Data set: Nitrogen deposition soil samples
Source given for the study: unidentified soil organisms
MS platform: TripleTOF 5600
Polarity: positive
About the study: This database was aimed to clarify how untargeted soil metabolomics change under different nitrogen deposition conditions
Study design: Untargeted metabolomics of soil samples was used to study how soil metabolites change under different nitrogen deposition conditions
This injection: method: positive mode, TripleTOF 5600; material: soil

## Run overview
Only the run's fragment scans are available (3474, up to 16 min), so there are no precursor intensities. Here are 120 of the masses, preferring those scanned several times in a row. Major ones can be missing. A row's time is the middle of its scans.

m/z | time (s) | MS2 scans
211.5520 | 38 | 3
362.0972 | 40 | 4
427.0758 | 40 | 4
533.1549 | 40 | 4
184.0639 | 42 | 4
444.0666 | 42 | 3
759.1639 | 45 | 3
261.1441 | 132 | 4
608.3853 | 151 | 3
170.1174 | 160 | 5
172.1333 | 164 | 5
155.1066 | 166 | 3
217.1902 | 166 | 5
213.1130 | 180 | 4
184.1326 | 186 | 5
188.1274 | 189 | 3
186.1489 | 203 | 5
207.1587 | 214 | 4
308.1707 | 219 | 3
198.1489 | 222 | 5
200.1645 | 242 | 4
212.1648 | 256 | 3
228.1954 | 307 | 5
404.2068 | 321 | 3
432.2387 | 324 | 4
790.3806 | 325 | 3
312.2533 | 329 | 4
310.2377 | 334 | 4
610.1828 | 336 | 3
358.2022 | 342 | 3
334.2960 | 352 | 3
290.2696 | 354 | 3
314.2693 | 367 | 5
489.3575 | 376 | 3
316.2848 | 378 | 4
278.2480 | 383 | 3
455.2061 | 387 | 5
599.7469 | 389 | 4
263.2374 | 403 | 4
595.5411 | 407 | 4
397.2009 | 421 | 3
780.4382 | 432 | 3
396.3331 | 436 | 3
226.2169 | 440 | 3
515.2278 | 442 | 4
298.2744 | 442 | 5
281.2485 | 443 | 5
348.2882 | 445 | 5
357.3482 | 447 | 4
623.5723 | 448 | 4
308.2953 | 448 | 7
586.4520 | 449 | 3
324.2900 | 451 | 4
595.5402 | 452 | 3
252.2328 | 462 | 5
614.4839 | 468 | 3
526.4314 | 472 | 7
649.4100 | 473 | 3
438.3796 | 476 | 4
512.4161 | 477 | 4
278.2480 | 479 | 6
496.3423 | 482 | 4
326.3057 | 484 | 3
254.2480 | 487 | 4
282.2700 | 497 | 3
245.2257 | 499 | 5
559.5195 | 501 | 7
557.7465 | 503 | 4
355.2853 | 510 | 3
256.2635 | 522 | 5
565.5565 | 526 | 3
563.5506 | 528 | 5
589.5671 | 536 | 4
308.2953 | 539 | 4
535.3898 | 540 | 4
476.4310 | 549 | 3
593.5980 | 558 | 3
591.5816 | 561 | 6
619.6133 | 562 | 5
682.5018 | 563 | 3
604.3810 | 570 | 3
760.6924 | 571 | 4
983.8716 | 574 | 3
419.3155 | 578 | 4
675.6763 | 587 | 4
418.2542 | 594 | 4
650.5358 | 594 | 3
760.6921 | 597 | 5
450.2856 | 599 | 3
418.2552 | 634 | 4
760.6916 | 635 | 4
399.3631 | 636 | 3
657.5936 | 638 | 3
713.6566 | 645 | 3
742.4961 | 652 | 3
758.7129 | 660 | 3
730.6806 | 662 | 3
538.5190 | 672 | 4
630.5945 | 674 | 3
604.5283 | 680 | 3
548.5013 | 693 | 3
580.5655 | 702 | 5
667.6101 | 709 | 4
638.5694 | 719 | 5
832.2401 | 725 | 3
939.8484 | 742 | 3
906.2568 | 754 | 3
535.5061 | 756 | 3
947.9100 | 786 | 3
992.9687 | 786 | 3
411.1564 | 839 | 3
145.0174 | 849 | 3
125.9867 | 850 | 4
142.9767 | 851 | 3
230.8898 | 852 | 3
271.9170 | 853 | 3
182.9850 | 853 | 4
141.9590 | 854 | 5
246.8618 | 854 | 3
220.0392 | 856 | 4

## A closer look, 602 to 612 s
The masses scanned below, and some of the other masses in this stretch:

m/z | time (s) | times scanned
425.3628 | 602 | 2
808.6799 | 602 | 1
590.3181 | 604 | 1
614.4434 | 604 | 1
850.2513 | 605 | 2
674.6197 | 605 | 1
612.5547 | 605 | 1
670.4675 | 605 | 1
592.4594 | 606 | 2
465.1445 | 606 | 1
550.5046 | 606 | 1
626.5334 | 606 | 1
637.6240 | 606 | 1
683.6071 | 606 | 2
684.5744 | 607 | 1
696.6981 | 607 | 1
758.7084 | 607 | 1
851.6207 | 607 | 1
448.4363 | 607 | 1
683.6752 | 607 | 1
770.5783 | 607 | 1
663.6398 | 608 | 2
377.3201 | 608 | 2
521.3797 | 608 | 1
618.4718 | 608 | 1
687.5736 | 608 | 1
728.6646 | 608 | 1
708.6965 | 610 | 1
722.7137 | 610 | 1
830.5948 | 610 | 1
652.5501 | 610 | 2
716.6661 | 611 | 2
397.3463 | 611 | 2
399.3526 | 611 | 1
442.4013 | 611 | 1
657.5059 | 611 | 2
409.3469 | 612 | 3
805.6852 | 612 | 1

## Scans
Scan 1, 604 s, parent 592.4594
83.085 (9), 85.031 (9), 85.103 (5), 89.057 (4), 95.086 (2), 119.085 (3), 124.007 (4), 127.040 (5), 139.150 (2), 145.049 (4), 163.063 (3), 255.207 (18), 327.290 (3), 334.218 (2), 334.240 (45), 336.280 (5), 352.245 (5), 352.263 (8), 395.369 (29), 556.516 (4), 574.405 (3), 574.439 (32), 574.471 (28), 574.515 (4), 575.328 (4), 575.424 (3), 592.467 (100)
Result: Fragments with one fitting formula: 95.086 C7H11+, 83.085 C6H11+.

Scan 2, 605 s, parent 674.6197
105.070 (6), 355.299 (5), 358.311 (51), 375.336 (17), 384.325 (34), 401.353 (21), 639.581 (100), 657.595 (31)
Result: Ion formula probably C42H80N3O3+. This ion alone may not settle the call. Estimated probability 0.81.
Annotated peaks:
- 105.070 C8H9+
- 355.299 C25H39O+
- 358.311 C24H40NO+
- 375.336 C24H43N2O+
- 384.325 C21H42N3O3+
- 401.353 C26H45N2O+
- 639.581 C42H75N2O2+ loss of H2O + NH3
- 657.595 C42H77N2O3+ loss of NH3

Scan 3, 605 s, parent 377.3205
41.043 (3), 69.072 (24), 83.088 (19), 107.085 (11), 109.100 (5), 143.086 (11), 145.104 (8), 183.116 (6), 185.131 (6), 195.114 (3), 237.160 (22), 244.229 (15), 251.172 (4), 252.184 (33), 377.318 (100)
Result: Ion formula C28H41+; adduct and structure open. This scan alone may not settle the call.

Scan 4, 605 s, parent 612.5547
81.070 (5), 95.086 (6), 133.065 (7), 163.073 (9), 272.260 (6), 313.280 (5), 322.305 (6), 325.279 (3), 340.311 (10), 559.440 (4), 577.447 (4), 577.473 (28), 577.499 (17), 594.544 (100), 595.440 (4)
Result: Tentatively the lipid Cer 37:1;O4 (C37H73NO5, [M+H]+). Estimated probability 0.58.
Annotated peaks:
- 81.070 C6H9+
- 95.086 C7H11+
- 133.065 C9H9O+
- 272.260 C16H34NO2+
- 594.544 C37H72NO4+ loss of H2O

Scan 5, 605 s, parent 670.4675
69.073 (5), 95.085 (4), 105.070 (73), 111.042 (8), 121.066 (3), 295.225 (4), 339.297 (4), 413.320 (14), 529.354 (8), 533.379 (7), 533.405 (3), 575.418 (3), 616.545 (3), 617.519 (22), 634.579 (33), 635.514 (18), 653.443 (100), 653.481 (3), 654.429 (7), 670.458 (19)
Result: [M+NH4]+ of C40H60O7; a weak lead is CCCCCCCCCCCCCCCCCC(=O)OCC(O)C1OC(c2ccc(C)cc2)OC2COC(c3ccc(C)cc3)OC21 or something close to it. This scan alone may not settle the call. Estimated probability 0.54.
Annotated peaks:
- 105.070 C8H9+
- 529.354 C32H49O6+
- 653.443 C40H61O7+ loss of NH3

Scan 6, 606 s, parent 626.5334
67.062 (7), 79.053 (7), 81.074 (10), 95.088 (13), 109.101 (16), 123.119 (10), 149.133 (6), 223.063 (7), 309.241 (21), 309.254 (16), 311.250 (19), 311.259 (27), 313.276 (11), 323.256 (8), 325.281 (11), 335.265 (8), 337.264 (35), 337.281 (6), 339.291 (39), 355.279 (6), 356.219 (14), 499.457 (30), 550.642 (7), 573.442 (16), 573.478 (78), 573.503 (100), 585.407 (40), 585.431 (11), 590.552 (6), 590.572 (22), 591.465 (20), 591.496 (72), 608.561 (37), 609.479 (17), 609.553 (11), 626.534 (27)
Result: Ion formula probably C37H72NO6+. This scan alone may not settle the call.

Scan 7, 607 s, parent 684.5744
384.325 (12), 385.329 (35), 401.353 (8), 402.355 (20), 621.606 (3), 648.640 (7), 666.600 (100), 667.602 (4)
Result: Ion formula probably C42H79KNO3+. This ion alone may not settle the call. Some main peaks are unassigned, so the spectrum may be mixed.

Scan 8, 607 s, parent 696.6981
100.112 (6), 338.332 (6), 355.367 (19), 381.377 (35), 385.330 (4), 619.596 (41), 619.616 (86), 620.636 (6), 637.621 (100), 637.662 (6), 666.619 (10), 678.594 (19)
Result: Likely inorganic or metal-containing ion. Estimated probability 0.80.

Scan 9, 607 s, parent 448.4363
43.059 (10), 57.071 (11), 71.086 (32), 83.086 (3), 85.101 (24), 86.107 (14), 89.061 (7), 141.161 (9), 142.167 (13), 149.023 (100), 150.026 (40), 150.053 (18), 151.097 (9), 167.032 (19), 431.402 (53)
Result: Ion formula probably C26H58NO4+. This scan alone may not settle the call.

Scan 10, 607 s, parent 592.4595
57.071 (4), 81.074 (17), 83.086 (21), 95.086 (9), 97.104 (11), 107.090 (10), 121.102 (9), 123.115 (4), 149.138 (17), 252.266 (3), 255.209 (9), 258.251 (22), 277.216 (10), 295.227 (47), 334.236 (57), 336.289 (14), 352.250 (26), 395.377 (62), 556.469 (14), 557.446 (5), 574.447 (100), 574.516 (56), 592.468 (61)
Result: Precursor loses H2O to 574.447. Candidate ion formulas, none certain: C35H62NO6+ 0.88. The first would be C35H61NO6 as [M+H]+. Assuming C35H62NO6+: assigned product ions: 574.447 C35H60NO5+, 352.250 C20H34NO4+, 336.289 C21H38NO2+, 334.236 C20H32NO3+, 295.227 C18H31O3+, 277.216 C18H29O2+, 255.209 C19H27+, 121.102 C9H13+, 95.086 C7H11+, 83.086 C6H11+.

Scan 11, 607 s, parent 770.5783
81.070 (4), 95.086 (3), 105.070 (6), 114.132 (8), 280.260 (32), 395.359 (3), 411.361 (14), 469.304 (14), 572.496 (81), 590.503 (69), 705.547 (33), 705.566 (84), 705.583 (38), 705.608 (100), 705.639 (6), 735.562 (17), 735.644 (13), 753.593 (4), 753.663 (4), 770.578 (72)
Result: Ion formula probably C43H80NO10+. This scan alone may not settle the call.

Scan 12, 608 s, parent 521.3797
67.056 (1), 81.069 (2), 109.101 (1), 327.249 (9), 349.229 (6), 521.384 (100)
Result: Ion formula probably C29H54NaO6+.
Annotated peaks:
- 81.069 C6H9+
- 109.101 C8H13+
- 327.249 C17H36NaO4+
- 521.384 C29H54NaO6+ precursor

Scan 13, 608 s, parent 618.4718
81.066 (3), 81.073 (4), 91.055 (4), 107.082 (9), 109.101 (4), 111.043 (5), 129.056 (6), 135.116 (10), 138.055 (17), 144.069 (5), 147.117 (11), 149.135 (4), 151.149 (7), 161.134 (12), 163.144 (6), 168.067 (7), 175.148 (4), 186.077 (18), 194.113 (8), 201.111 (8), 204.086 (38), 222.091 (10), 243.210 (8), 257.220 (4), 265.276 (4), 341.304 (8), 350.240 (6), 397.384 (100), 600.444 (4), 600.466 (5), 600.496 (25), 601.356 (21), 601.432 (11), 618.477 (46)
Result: Ion C37H64NO6+, likely [M+H]+ of C37H63NO6; structure open. Estimated probability 0.75. Class: Steroids and steroid derivatives.
Annotated peaks:
- 91.055 C7H7+
- 109.101 C8H13+
- 129.056 C6H9O3+
- 135.116 C10H15+
- 138.055 C7H8NO2+
- 147.117 C11H15+
- 151.149 C11H19+
- 161.134 C12H17+
- 175.148 C13H19+
- 186.077 C8H12NO4+
- 201.111 C10H17O4+
- 204.086 C8H14NO5+
- 222.091 C15H12NO+
- 243.210 C18H27+
- 341.304 C21H41O3+
- 397.384 C29H49+
- 600.466 C37H62NO5+ loss of H2O
- 618.477 C37H64NO6+ precursor

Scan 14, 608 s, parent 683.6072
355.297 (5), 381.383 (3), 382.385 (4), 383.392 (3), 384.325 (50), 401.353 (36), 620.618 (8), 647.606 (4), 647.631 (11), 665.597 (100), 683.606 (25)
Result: Precursor loses H2O to 665.597, HCl to 647.631.

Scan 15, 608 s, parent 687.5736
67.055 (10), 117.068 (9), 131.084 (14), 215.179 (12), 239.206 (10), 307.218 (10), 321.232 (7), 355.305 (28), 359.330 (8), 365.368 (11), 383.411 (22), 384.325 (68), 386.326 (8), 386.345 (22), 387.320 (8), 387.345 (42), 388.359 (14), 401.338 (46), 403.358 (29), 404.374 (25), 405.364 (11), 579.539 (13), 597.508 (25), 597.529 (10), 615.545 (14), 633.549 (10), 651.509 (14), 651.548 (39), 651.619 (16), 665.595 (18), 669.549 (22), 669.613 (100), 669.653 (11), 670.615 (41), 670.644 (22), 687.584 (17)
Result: Precursor loses 2 H2O to 651.548. Fragments with one fitting formula: 67.055 C5H7+.

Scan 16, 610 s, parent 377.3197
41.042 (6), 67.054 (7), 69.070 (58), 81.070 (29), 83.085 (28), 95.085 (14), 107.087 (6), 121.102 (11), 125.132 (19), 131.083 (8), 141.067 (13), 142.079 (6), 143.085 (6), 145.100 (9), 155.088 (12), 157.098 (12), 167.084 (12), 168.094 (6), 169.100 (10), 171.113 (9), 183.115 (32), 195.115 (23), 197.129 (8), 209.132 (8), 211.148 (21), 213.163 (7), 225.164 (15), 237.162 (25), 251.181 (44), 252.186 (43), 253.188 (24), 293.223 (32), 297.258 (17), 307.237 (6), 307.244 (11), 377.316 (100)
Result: Candidate ion formulas, none certain: C28H41+ 0.68. Assuming C28H41+: fragment formulas: 307.244 C23H31+, 297.258 C22H33+, 251.181 C19H23+, 237.162 C18H21+, 225.164 C17H21+, 213.163 C16H21+, 211.148 C16H19+, 209.132 C16H17+, 183.115 C14H15+, 169.100 C13H13+, 145.100 C11H13+, 143.085 C11H11+, 125.132 C9H17+, 121.102 C9H13+, 107.087 C8H11+, 95.085 C7H11+, 83.085 C6H11+, 81.070 C6H9+, 69.070 C5H9+, 67.054 C5H7+.

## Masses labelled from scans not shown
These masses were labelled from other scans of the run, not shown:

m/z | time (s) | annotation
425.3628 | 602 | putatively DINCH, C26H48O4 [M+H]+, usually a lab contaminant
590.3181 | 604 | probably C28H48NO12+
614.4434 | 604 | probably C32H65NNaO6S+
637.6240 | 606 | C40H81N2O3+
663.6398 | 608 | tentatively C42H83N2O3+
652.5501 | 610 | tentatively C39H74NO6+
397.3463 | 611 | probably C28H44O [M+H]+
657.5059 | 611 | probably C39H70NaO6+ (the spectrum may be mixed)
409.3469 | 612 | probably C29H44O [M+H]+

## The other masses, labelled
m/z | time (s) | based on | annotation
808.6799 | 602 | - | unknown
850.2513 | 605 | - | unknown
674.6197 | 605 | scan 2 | tentatively C42H80N3O3+
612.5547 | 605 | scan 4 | tentatively Cer 37:1;O4, C37H73NO5 [M+H]+
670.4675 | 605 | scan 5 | tentatively CCCCCCCCCCCCCCCCCC(=O)OCC(O)C1OC(c2ccc(C)cc2)OC2COC(c3ccc(C)cc3)OC21 or an isomer, C40H60O7 [M+NH4]+, usually a lab contaminant
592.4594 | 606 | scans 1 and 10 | unknown
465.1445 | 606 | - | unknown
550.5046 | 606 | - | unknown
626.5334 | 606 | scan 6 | tentatively C37H72NO6+
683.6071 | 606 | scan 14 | unknown
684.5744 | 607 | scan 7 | tentatively C42H79KNO3+ (the spectrum may be mixed)
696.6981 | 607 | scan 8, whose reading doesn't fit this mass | unknown
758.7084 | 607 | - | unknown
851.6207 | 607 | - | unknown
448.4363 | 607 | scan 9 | tentatively C26H58NO4+
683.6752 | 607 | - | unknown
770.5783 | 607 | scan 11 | tentatively C43H80NO10+
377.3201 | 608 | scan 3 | probably C28H41+
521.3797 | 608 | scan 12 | tentatively C29H54NaO6+
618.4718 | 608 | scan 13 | probably C37H63NO6 [M+H]+
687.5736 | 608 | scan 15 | unknown
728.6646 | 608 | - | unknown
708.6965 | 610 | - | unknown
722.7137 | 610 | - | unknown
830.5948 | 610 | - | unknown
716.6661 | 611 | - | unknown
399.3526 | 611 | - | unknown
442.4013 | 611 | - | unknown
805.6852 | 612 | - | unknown